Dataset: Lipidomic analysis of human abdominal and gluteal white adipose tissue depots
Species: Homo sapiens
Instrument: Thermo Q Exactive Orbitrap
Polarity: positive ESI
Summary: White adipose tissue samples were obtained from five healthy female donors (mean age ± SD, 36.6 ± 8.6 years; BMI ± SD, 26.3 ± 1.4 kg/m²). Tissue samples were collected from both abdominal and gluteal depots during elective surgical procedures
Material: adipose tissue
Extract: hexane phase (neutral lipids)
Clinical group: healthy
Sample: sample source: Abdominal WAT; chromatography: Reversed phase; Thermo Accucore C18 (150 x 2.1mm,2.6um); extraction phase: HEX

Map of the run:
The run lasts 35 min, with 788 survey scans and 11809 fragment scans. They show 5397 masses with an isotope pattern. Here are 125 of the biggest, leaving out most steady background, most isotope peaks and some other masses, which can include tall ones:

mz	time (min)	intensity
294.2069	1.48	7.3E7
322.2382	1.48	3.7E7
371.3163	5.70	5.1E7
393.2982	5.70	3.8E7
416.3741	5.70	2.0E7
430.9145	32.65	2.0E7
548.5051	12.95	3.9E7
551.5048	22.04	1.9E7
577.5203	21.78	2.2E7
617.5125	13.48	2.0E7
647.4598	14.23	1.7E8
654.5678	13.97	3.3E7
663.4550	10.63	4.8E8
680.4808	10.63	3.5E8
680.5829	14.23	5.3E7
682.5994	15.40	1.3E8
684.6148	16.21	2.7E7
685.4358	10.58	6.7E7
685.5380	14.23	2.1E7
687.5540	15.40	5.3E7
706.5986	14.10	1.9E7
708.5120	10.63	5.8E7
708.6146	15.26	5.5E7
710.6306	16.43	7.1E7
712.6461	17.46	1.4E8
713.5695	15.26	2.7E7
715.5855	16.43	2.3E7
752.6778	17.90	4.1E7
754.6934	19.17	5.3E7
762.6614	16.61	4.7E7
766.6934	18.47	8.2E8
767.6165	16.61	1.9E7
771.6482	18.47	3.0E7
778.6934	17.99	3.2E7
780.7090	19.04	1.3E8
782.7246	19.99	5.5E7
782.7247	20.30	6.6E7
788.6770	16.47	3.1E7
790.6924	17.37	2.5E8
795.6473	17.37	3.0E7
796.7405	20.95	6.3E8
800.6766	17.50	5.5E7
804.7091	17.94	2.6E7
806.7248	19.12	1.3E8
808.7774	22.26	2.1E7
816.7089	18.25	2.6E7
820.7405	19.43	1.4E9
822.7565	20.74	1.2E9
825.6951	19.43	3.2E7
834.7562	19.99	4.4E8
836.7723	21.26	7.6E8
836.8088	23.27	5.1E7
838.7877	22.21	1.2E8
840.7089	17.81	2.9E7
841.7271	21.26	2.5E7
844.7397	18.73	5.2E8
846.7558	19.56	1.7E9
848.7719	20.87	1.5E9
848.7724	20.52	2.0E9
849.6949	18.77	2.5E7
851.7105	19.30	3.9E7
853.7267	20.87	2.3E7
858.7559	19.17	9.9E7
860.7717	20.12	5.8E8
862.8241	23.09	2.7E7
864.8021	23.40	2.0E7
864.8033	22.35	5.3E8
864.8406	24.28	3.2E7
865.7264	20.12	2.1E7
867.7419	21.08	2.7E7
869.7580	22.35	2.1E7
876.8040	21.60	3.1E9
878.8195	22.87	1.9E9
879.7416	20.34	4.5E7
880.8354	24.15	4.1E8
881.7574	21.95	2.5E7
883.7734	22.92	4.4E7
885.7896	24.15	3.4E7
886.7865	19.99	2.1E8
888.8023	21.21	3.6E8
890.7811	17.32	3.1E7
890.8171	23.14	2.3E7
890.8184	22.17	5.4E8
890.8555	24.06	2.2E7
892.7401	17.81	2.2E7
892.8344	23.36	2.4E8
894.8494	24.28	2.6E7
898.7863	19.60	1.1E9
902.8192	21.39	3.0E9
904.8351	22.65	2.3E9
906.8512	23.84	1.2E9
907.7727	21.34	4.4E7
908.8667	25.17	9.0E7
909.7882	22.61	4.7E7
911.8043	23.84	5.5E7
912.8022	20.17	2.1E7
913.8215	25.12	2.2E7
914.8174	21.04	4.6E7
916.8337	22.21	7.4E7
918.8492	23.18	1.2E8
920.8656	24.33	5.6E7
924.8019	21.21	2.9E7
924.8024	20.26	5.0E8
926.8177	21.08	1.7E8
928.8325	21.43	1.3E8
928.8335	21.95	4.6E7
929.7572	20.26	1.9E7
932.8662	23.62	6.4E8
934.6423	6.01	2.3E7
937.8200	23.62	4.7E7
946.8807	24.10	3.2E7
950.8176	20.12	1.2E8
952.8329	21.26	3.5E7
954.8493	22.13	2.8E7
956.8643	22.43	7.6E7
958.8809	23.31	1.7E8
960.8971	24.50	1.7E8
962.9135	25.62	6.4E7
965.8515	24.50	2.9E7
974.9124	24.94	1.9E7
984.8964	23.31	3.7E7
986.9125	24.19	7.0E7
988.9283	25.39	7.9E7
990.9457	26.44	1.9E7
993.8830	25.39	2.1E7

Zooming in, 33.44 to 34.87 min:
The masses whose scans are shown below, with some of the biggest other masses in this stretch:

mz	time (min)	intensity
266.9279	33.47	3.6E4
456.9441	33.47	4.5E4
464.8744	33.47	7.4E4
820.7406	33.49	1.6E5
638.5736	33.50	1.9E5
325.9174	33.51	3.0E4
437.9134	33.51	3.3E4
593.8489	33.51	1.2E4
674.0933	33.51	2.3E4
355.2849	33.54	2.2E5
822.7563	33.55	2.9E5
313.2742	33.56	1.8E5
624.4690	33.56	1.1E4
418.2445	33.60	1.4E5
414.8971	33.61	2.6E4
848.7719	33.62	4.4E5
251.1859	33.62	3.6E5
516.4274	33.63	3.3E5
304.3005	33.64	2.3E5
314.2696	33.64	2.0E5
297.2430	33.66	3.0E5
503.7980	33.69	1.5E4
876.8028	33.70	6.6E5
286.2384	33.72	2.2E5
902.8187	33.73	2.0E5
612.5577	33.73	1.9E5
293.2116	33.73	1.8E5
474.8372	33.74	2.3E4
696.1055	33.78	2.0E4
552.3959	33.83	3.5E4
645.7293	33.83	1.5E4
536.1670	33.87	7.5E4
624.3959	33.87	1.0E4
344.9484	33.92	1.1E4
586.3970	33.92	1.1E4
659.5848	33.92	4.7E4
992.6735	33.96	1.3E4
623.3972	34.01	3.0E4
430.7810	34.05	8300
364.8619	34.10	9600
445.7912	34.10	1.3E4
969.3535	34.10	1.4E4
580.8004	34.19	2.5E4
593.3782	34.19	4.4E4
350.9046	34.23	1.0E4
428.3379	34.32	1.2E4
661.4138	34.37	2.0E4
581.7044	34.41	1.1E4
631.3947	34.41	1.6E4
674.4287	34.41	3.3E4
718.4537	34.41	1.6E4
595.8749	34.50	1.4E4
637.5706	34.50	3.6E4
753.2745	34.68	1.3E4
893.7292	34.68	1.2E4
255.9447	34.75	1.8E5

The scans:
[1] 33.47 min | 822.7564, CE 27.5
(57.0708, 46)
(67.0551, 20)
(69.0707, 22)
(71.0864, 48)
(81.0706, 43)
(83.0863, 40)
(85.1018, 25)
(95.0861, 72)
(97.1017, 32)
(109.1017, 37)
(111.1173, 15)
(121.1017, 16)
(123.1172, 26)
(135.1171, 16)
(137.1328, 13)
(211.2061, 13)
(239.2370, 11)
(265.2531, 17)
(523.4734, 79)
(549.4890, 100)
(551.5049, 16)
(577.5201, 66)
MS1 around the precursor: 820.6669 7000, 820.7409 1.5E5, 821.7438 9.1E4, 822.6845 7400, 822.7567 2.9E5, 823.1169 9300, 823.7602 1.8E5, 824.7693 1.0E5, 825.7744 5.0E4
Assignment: triacylglycerol; TG 48:1; C51H96O6; [M+NH4]+.
Fragment ions: 57.0708: C4H9+; 67.0551: C5H7+; 69.0707: C5H9+; 71.0864: C5H11+; 81.0706: C6H9+; 83.0863: C6H11+; 85.1018: C6H13+; 95.0861: C7H11+; 97.1017: C7H13+; 109.1017: C8H13+; 111.1173: C8H15+; 211.2061: C14H27O+; 265.2531: C18H33O+; 523.4734: C33H63O4+; 549.4890: C35H65O4+; 551.5049: C35H67O4+; 577.5201: C37H69O4+

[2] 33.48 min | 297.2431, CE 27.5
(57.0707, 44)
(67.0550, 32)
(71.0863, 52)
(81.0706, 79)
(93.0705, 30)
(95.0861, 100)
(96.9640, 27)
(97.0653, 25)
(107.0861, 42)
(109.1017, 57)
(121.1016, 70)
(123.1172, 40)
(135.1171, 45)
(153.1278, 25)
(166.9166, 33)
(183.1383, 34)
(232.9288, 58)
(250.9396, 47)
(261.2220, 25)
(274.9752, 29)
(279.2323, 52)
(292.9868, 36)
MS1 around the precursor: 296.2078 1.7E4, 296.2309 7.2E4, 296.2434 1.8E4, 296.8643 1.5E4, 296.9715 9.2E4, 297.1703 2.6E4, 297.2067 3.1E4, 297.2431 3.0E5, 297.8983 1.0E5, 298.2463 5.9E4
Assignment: The ion is C18H33O3+.
Fragment ions: 57.0707: C4H9+; 67.0550: C5H7+; 71.0863: C5H11+; 81.0706: C6H9+; 93.0705: C7H9+; 95.0861: C7H11+; 97.0653: C6H9O+; 107.0861: C8H11+; 109.1017: C8H13+; 153.1278: C10H17O+; 183.1383: C11H19O2+; 261.2220: C18H29O+ (2 H2O lost); 279.2323: C18H31O2+ (H2O lost)

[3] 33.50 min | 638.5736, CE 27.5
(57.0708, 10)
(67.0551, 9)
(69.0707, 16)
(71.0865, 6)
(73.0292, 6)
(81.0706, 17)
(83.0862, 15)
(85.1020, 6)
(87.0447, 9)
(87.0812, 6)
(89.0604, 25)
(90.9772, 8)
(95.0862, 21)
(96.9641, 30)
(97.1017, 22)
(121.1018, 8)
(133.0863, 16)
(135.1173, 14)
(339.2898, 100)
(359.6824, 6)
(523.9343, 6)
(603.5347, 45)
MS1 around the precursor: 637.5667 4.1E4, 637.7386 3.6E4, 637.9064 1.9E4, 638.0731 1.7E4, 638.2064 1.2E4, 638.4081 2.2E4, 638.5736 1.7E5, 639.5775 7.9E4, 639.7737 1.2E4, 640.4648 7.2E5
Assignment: Lipid: DG 18:1_18:1 (C39H72O5, [M+NH4]+).
Fragment ions: 57.0708: C4H9+; 67.0551: C5H7+; 69.0707: C5H9+; 71.0865: C5H11+; 73.0292: C3H5O2+; 81.0706: C6H9+; 83.0862: C6H11+; 85.1020: C6H13+; 87.0447: C4H7O2+; 87.0812: C5H11O+; 95.0862: C7H11+; 97.1017: C7H13+

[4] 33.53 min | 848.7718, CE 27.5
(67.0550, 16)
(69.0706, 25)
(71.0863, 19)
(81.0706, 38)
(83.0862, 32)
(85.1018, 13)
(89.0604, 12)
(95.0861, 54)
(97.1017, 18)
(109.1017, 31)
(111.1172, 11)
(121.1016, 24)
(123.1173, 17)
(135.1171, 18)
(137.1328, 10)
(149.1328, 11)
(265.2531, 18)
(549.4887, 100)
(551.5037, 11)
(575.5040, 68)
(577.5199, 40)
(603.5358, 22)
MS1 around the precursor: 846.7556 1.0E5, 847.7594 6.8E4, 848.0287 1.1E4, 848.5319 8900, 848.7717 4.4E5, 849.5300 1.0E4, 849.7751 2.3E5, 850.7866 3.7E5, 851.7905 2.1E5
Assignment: [M+NH4]+ of TG 50:2, C53H98O6 (rule-based lipid annotation).
Fragment ions: 67.0550: C5H7+; 69.0706: C5H9+; 71.0863: C5H11+; 81.0706: C6H9+; 83.0862: C6H11+; 85.1018: C6H13+; 95.0861: C7H11+; 97.1017: C7H13+; 109.1017: C8H13+; 111.1172: C8H15+; 265.2531: C18H33O+; 549.4887: C35H65O4+; 577.5199: C37H69O4+; 603.5358: C39H71O4+

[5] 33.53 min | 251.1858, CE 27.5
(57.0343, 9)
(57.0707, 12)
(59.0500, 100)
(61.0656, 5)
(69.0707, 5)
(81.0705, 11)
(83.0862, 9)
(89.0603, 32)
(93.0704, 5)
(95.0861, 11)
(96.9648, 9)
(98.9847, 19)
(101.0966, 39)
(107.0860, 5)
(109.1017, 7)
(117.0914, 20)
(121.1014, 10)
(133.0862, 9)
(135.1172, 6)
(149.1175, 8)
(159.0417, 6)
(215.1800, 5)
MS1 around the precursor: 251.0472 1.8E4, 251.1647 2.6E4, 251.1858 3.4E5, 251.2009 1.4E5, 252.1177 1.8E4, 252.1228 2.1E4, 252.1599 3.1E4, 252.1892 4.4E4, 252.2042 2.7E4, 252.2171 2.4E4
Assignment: Ion C12H27O5+, likely [M+H]+ of C12H26O5; structure open.
Fragment ions: 57.0343: C3H5O+; 57.0707: C4H9+; 59.0500: C3H7O+; 61.0656: C3H9O+; 69.0707: C5H9+; 81.0705: C6H9+; 83.0862: C6H11+; 89.0603: C4H9O2+; 93.0704: C7H9+; 95.0861: C7H11+; 101.0966: C6H13O+; 107.0860: C8H11+; 109.1017: C8H13+; 117.0914: C6H13O2+; 133.0862: C6H13O3+

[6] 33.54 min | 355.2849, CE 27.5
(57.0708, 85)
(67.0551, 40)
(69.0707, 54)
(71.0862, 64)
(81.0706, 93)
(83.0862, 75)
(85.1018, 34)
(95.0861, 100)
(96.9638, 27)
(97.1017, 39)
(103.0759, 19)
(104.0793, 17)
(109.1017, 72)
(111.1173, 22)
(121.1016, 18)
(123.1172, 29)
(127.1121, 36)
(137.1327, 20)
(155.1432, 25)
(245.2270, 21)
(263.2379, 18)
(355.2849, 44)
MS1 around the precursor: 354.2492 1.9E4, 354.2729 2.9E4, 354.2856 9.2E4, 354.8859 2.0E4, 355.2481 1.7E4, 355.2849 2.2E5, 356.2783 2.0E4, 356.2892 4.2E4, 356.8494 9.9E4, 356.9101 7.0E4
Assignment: The ion is C21H39O4+.
Fragment ions: 57.0708: C4H9+; 67.0551: C5H7+; 69.0707: C5H9+; 71.0862: C5H11+; 81.0706: C6H9+; 83.0862: C6H11+; 85.1018: C6H13+; 95.0861: C7H11+; 97.1017: C7H13+; 103.0759: C5H11O2+; 109.1017: C8H13+; 111.1173: C8H15+; 127.1121: C8H15O+; 155.1432: C10H19O+; 245.2270: C18H29+; 263.2379: C18H31O+ (C3H8O3 lost); 355.2849: precursor

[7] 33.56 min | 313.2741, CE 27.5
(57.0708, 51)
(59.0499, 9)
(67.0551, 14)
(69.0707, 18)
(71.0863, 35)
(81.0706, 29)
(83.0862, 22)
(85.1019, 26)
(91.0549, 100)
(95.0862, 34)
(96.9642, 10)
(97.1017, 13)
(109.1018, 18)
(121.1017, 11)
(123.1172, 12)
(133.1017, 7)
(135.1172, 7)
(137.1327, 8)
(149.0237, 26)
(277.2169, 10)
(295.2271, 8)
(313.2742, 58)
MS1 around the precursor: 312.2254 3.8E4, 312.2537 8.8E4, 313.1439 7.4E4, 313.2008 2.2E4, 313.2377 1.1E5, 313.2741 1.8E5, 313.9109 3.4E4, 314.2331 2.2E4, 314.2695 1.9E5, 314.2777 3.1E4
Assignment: The ion is C19H37O3+. Possibly formed in the source.
Fragment ions: 57.0708: C4H9+; 59.0499: C3H7O+; 67.0551: C5H7+; 69.0707: C5H9+; 71.0863: C5H11+; 81.0706: C6H9+; 83.0862: C6H11+; 85.1019: C6H13+; 91.0549: C7H7+; 95.0862: C7H11+; 97.1017: C7H13+; 109.1018: C8H13+; 133.1017: C10H13+; 313.2742: precursor

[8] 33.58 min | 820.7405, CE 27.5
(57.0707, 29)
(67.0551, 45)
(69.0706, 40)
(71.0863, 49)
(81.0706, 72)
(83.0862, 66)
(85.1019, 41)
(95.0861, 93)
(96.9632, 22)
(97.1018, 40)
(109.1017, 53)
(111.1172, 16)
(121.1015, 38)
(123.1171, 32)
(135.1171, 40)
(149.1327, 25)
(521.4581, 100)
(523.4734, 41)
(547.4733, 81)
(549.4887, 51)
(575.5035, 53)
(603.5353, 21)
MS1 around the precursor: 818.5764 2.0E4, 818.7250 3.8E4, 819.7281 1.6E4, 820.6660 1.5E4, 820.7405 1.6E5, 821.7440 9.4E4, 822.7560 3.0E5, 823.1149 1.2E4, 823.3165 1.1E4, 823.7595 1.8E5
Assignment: Lipid: TG 48:2 (C51H94O6, [M+NH4]+).
Fragment ions: 57.0707: C4H9+; 67.0551: C5H7+; 69.0706: C5H9+; 71.0863: C5H11+; 81.0706: C6H9+; 83.0862: C6H11+; 85.1019: C6H13+; 95.0861: C7H11+; 97.1018: C7H13+; 109.1017: C8H13+; 111.1172: C8H15+; 521.4581: C33H61O4+; 523.4734: C33H63O4+; 547.4733: C35H63O4+; 549.4887: C35H65O4+

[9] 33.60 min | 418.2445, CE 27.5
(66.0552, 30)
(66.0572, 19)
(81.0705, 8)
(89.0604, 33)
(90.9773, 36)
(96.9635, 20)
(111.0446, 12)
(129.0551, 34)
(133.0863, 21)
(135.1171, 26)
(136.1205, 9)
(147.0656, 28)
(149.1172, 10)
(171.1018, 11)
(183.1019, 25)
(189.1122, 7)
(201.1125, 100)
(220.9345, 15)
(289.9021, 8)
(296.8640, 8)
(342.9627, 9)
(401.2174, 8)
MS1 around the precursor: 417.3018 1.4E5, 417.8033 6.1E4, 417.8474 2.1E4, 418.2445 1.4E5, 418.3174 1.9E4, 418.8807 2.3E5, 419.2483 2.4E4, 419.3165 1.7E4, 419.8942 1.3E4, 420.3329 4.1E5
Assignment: The ion is C20H36NO8+.
Fragment ions: 81.0705: C6H9+; 89.0604: C4H9O2+; 111.0446: C6H7O2+; 129.0551: C6H9O3+; 133.0863: C6H13O3+; 147.0656: C6H11O4+; 171.1018: C9H15O3+; 183.1019: C10H15O3+; 189.1122: C9H17O4+; 201.1125: C10H17O4+

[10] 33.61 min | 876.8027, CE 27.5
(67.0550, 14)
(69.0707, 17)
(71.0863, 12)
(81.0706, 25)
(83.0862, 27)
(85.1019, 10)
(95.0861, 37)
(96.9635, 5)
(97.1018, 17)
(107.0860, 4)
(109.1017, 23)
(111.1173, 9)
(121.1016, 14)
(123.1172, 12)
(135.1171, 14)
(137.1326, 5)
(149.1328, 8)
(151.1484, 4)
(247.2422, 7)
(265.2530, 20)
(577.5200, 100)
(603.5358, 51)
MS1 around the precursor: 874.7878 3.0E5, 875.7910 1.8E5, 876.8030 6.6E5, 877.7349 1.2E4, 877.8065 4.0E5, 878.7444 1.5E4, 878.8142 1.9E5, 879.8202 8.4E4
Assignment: [M+NH4]+ of TG 52:2, C55H102O6 (rule-based lipid annotation).
Fragment ions: 67.0550: C5H7+; 69.0707: C5H9+; 71.0863: C5H11+; 81.0706: C6H9+; 83.0862: C6H11+; 85.1019: C6H13+; 95.0861: C7H11+; 97.1018: C7H13+; 107.0860: C8H11+; 109.1017: C8H13+; 111.1173: C8H15+; 151.1484: C11H19+; 265.2530: C18H33O+; 577.5200: C37H69O4+; 603.5358: C39H71O4+

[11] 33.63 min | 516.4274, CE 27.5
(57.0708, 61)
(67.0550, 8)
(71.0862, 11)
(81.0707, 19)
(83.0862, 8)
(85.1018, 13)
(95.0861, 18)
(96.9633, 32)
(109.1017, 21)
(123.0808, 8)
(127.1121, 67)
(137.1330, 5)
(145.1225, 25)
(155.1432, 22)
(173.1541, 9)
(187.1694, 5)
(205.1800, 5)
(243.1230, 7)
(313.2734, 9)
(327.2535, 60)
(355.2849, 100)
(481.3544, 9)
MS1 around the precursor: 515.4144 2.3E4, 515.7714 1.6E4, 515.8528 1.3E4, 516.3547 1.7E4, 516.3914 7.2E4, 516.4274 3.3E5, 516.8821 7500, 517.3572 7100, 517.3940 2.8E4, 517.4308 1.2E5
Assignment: Ion C29H58NO6+, likely [M+NH4]+ of C29H54O6; structure open. Likely class: Glycerolipids.
Fragment ions: 57.0708: C4H9+; 67.0550: C5H7+; 71.0862: C5H11+; 81.0707: C6H9+; 83.0862: C6H11+; 85.1018: C6H13+; 95.0861: C7H11+; 109.1017: C8H13+; 123.0808: C8H11O+; 127.1121: C8H15O+; 145.1225: C8H17O2+; 155.1432: C10H19O+; 173.1541: C10H21O2+; 187.1694: C11H23O2+; 205.1800: C11H25O3+; 243.1230: C12H19O5+; 327.2535: C19H35O4+; 355.2849: C21H39O4+

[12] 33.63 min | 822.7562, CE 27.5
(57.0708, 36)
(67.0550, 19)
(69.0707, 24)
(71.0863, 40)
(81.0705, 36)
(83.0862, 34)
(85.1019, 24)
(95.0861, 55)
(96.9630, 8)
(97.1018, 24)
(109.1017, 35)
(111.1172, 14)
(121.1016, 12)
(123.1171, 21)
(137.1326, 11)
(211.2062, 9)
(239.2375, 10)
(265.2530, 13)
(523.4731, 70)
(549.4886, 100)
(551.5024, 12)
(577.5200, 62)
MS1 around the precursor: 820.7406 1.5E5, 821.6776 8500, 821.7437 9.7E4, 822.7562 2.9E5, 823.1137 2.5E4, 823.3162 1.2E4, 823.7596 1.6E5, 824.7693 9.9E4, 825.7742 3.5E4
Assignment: [M+NH4]+ of TG 48:1, C51H96O6 (rule-based lipid annotation). Only the total of carbons and double bonds is known.
Fragment ions: 57.0708: C4H9+; 67.0550: C5H7+; 69.0707: C5H9+; 71.0863: C5H11+; 81.0705: C6H9+; 83.0862: C6H11+; 85.1019: C6H13+; 95.0861: C7H11+; 97.1018: C7H13+; 109.1017: C8H13+; 111.1172: C8H15+; 211.2062: C14H27O+; 239.2375: C16H31O+; 265.2530: C18H33O+; 523.4731: C33H63O4+; 549.4886: C35H65O4+; 577.5200: C37H69O4+

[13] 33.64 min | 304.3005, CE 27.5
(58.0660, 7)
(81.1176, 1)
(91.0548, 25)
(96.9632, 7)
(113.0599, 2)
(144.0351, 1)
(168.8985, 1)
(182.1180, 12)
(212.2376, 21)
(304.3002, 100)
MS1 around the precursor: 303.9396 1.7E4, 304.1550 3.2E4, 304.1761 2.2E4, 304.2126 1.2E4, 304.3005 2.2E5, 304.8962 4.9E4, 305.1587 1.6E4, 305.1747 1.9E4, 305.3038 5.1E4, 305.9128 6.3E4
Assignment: [M]+ of C21H38N: Benzododecinium, CCCCCCCCCCCC[N+](C)(C)Cc1ccccc1, or an isomer much like it. Likely class: Benzene and substituted derivatives.
Fragment ions: 58.0660: C3H8N+; 91.0548: C7H7+; 212.2376: C14H30N+ (C7H8 lost); 304.3002: precursor

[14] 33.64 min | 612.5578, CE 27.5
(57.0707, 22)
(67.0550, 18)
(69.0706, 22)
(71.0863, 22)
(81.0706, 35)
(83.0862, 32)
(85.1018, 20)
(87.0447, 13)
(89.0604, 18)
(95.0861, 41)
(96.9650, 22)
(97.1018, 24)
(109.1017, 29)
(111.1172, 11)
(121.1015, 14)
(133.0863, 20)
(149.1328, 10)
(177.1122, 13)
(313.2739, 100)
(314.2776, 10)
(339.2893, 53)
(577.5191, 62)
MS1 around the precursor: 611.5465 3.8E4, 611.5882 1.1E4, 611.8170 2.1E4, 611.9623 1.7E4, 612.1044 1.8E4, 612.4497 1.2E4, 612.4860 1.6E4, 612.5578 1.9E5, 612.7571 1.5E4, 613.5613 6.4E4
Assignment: diacylglycerol; DG 16:0_18:1; C37H70O5; [M+NH4]+. Chain lengths come from the fragments; sn-positions and double-bond positions are open.
Fragment ions: 57.0707: C4H9+; 67.0550: C5H7+; 69.0706: C5H9+; 71.0863: C5H11+; 81.0706: C6H9+; 83.0862: C6H11+; 85.1018: C6H13+; 87.0447: C4H7O2+; 95.0861: C7H11+; 97.1018: C7H13+; 109.1017: C8H13+; 111.1172: C8H15+

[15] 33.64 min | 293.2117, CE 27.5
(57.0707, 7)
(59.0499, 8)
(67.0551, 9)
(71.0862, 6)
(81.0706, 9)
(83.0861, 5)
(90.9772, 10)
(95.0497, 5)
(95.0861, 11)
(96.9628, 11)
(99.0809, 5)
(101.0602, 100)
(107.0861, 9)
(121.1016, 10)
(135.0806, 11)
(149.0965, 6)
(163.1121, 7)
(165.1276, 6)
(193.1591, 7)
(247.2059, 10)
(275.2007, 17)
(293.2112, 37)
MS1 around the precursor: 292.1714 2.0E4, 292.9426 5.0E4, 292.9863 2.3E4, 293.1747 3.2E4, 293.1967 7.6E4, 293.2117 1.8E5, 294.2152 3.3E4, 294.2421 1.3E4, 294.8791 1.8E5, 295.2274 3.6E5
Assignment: The ion is C18H29O3+.
Fragment ions: 57.0707: C4H9+; 59.0499: C3H7O+; 67.0551: C5H7+; 71.0862: C5H11+; 81.0706: C6H9+; 83.0861: C6H11+; 95.0497: C6H7O+; 95.0861: C7H11+; 99.0809: C6H11O+; 101.0602: C5H9O2+; 107.0861: C8H11+; 135.0806: C9H11O+; 149.0965: C10H13O+; 163.1121: C11H15O+; 165.1276: C11H17O+; 193.1591: C13H21O+; 247.2059: C17H27O+ (CH2O2 lost); 293.2112: precursor

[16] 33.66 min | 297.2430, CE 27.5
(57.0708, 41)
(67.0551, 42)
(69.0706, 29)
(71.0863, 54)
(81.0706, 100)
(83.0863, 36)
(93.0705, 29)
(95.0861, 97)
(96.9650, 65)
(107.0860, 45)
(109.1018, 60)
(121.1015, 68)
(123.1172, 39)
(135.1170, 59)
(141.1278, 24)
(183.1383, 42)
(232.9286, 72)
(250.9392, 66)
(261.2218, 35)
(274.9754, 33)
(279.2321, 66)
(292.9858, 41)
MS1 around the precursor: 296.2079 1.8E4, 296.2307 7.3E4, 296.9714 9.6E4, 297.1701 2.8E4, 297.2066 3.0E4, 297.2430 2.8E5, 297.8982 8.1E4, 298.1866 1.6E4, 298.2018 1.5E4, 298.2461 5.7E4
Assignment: The ion is C18H33O3+.
Fragment ions: 57.0708: C4H9+; 67.0551: C5H7+; 69.0706: C5H9+; 71.0863: C5H11+; 81.0706: C6H9+; 83.0863: C6H11+; 93.0705: C7H9+; 95.0861: C7H11+; 107.0860: C8H11+; 109.1018: C8H13+; 141.1278: C9H17O+; 183.1383: C11H19O2+; 261.2218: C18H29O+ (2 H2O lost)

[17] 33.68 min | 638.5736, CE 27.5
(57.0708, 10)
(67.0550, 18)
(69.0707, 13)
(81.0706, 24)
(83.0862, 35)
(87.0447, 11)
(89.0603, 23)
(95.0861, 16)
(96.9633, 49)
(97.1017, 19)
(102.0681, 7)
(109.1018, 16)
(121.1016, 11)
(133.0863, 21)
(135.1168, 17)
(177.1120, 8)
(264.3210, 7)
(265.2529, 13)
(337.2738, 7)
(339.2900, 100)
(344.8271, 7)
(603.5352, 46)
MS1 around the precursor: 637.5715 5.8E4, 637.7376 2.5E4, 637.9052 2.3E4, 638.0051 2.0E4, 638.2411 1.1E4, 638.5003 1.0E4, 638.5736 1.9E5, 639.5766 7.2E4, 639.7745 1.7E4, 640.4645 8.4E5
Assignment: Level 3: DG 18:1_18:1 | C39H72O5 | [M+NH4]+.
Fragment ions: 57.0708: C4H9+; 67.0550: C5H7+; 69.0707: C5H9+; 81.0706: C6H9+; 83.0862: C6H11+; 87.0447: C4H7O2+; 95.0861: C7H11+; 97.1017: C7H13+; 109.1018: C8H13+; 339.2900: C21H39O3+

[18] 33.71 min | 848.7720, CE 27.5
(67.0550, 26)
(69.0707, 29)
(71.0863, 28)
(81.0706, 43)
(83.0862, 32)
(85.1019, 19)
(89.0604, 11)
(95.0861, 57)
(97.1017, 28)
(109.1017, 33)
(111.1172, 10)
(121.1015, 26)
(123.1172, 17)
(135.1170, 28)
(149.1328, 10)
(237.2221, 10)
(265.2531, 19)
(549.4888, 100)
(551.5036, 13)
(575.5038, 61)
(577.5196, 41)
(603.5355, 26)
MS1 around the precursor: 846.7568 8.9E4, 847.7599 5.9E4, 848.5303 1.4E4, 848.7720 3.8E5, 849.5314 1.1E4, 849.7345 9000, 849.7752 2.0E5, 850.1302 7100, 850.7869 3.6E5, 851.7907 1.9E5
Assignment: [M+NH4]+ of TG 50:2, C53H98O6 (rule-based lipid annotation).
Fragment ions: 67.0550: C5H7+; 69.0707: C5H9+; 71.0863: C5H11+; 81.0706: C6H9+; 83.0862: C6H11+; 85.1019: C6H13+; 95.0861: C7H11+; 97.1017: C7H13+; 109.1017: C8H13+; 111.1172: C8H15+; 237.2221: C16H29O+; 265.2531: C18H33O+; 549.4888: C35H65O4+

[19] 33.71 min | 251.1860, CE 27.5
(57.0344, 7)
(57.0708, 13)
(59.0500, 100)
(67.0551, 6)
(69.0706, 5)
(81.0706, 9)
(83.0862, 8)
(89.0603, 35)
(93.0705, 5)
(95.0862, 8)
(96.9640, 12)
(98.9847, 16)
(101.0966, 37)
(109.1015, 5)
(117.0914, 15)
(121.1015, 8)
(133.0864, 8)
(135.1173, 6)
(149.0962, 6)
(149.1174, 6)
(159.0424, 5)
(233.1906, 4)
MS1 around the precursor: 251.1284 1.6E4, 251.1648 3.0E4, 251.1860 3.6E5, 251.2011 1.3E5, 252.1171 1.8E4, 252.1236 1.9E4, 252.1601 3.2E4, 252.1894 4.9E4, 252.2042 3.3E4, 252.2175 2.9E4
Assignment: Ion C12H27O5+, likely [M+H]+ of C12H26O5; structure open.
Fragment ions: 57.0344: C3H5O+; 57.0708: C4H9+; 59.0500: C3H7O+; 67.0551: C5H7+; 69.0706: C5H9+; 81.0706: C6H9+; 83.0862: C6H11+; 89.0603: C4H9O2+; 93.0705: C7H9+; 95.0862: C7H11+; 101.0966: C6H13O+; 109.1015: C8H13+; 117.0914: C6H13O2+; 133.0864: C6H13O3+; 149.0962: C10H13O+

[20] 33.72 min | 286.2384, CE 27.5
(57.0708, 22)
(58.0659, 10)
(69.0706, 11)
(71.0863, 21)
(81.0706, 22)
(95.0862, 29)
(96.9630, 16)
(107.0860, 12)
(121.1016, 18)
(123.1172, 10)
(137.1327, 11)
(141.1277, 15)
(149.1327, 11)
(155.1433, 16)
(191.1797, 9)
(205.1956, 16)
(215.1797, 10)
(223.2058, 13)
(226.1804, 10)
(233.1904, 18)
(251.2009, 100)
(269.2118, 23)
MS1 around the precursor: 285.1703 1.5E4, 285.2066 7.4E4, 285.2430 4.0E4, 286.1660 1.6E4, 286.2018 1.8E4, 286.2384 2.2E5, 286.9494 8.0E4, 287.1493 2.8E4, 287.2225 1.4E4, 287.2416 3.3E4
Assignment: Ion C16H32NO3+, likely [M+NH4]+ of C16H28O3; structure open.
Fragment ions: 57.0708: C4H9+; 69.0706: C5H9+; 71.0863: C5H11+; 81.0706: C6H9+; 95.0862: C7H11+; 107.0860: C8H11+; 141.1277: C9H17O+; 155.1433: C10H19O+; 191.1797: C14H23+; 205.1956: C15H25+; 215.1797: C16H23+; 226.1804: C13H24NO2+ (C3H8O lost); 233.1904: C16H25O+ (2 H2O + NH3 lost); 251.2009: C16H27O2+ (H2O + NH3 lost); 269.2118: C16H29O3+ (NH3 lost)
Possible structures for C16H28O3 [M+NH4]+ (probability): 0.05 CCCCCCCCCC(=O)CCC1CCC(=O)O1 (in silico); 0.95 something else

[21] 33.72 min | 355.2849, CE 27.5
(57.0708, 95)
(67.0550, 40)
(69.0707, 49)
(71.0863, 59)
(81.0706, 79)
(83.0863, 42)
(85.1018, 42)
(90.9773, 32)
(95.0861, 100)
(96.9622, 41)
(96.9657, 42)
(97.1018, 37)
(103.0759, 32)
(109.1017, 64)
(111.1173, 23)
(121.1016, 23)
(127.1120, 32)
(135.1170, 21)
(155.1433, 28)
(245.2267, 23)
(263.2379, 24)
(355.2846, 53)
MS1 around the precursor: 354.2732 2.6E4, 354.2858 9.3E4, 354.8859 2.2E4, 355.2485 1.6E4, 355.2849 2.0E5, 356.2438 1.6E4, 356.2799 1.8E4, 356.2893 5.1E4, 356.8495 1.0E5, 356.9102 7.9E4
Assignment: The ion is C21H39O4+.
Fragment ions: 57.0708: C4H9+; 67.0550: C5H7+; 69.0707: C5H9+; 71.0863: C5H11+; 81.0706: C6H9+; 83.0863: C6H11+; 85.1018: C6H13+; 95.0861: C7H11+; 97.1018: C7H13+; 103.0759: C5H11O2+; 109.1017: C8H13+; 111.1173: C8H15+; 127.1120: C8H15O+; 155.1433: C10H19O+; 245.2267: C18H29+; 263.2379: C18H31O+ (C3H8O3 lost); 355.2846: precursor

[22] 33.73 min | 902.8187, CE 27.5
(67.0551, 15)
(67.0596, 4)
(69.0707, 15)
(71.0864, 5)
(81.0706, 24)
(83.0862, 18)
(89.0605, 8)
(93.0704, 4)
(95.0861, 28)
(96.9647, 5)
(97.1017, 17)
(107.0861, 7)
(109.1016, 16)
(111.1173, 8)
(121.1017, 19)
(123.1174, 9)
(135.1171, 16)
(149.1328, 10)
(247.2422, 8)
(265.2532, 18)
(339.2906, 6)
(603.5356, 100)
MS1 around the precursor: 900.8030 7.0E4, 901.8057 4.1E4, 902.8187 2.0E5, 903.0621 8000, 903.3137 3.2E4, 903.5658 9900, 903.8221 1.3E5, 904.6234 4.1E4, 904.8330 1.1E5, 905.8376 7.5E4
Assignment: Level 3: TG 54:3 | C57H104O6 | [M+NH4]+. Sum composition; the individual chains are not resolved.
Fragment ions: 67.0551: C5H7+; 69.0707: C5H9+; 71.0864: C5H11+; 81.0706: C6H9+; 83.0862: C6H11+; 93.0704: C7H9+; 95.0861: C7H11+; 97.1017: C7H13+; 107.0861: C8H11+; 109.1016: C8H13+; 111.1173: C8H15+; 265.2532: C18H33O+; 339.2906: C21H39O3+; 603.5356: C39H71O4+

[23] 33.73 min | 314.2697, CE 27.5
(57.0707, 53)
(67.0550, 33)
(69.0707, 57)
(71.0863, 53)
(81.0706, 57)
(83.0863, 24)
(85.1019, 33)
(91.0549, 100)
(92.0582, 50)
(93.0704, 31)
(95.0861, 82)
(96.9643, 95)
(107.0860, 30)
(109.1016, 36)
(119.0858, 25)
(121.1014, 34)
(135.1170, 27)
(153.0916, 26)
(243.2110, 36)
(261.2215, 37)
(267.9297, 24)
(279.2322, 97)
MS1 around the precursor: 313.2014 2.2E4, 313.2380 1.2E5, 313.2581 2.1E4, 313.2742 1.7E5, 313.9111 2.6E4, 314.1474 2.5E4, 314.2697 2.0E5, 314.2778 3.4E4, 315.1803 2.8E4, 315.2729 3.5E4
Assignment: The ion is C18H36NO3+.
Fragment ions: 57.0707: C4H9+; 67.0550: C5H7+; 69.0707: C5H9+; 71.0863: C5H11+; 81.0706: C6H9+; 83.0863: C6H11+; 85.1019: C6H13+; 91.0549: C7H7+; 93.0704: C7H9+; 95.0861: C7H11+; 107.0860: C8H11+; 109.1016: C8H13+; 119.0858: C9H11+; 153.0916: C9H13O2+

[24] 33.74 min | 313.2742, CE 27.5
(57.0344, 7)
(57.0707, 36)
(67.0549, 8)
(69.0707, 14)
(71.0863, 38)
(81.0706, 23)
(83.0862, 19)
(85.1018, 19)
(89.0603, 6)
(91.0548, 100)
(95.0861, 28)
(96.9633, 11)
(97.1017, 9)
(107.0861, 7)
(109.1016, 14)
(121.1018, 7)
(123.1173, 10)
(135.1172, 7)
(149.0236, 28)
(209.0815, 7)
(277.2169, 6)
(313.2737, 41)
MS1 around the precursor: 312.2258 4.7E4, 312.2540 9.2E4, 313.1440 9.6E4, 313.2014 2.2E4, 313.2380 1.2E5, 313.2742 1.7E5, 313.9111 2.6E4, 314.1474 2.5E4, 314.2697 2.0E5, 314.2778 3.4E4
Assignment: The ion is C19H37O3+. Possibly formed in the source.
Fragment ions: 57.0344: C3H5O+; 57.0707: C4H9+; 67.0549: C5H7+; 69.0707: C5H9+; 71.0863: C5H11+; 81.0706: C6H9+; 83.0862: C6H11+; 85.1018: C6H13+; 91.0548: C7H7+; 95.0861: C7H11+; 97.1017: C7H13+; 107.0861: C8H11+; 109.1016: C8H13+; 313.2737: precursor

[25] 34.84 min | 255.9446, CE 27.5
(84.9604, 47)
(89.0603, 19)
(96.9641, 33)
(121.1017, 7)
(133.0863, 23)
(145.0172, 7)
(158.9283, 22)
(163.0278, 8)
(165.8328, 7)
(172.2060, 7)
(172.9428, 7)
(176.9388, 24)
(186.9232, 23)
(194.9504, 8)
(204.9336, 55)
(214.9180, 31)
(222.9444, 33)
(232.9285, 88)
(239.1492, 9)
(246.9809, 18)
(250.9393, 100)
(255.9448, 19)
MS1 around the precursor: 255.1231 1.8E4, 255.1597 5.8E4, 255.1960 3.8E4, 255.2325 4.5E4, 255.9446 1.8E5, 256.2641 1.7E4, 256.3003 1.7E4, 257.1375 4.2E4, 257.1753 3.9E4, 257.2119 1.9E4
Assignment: Reads as inorganic or metal-containing ion.

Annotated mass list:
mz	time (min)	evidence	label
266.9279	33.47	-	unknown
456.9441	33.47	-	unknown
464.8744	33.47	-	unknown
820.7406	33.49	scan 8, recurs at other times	TG 48:2, C51H94O6 [M+NH4]+ (perhaps background, or a peak's tail)
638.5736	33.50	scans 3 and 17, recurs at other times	DG 18:1_18:1, C39H72O5 [M+NH4]+ (perhaps background, or a peak's tail)
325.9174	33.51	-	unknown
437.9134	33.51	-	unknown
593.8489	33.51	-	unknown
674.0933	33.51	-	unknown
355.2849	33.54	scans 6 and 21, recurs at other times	C21H39O4+ (perhaps background, or a peak's tail)
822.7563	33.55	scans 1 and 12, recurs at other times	TG 48:1, C51H96O6 [M+NH4]+ (perhaps background, or a peak's tail)
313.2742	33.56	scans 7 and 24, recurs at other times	C19H37O3+ (perhaps background, or a peak's tail)
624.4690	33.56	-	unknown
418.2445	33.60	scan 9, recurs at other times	C20H36NO8+ (perhaps background, or a peak's tail)
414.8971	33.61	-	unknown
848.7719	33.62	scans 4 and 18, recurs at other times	TG 50:2, C53H98O6 [M+NH4]+ (perhaps background, or a peak's tail)
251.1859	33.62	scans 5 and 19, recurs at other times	probably C12H26O5 [M+H]+ (perhaps background, or a peak's tail)
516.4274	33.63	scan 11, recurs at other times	probably C29H54O6 [M+NH4]+ (perhaps background, or a peak's tail)
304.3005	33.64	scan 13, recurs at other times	Benzododecinium or an isomer, C21H38N [M]+, usually a lab contaminant (perhaps background, or a peak's tail)
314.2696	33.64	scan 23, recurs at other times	C18H36NO3+ (perhaps background, or a peak's tail)
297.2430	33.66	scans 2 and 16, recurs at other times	C18H33O3+ (perhaps background, or a peak's tail)
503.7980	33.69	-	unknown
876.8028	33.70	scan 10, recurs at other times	TG 52:2, C55H102O6 [M+NH4]+ (perhaps background, or a peak's tail)
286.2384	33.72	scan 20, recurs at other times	probably C16H28O3 [M+NH4]+ (perhaps background, or a peak's tail)
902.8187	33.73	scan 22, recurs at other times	TG 54:3, C57H104O6 [M+NH4]+ (perhaps background, or a peak's tail)
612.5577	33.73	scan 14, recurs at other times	DG 16:0_18:1, C37H70O5 [M+NH4]+ (perhaps background, or a peak's tail)
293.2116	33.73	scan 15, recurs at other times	C18H29O3+ (perhaps background, or a peak's tail)
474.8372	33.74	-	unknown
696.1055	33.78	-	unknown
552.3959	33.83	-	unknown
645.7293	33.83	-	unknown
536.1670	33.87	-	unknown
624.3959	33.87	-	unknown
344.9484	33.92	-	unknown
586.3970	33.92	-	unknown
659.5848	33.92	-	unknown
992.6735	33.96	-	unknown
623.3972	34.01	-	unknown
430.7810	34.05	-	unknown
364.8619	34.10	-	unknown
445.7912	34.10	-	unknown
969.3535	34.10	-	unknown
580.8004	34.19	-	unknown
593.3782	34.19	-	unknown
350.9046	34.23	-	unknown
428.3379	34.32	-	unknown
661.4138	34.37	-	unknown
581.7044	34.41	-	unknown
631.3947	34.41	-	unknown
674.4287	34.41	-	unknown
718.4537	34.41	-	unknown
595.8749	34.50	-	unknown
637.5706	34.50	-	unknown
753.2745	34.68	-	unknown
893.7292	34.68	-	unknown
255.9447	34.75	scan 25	probably an inorganic or metal-containing ion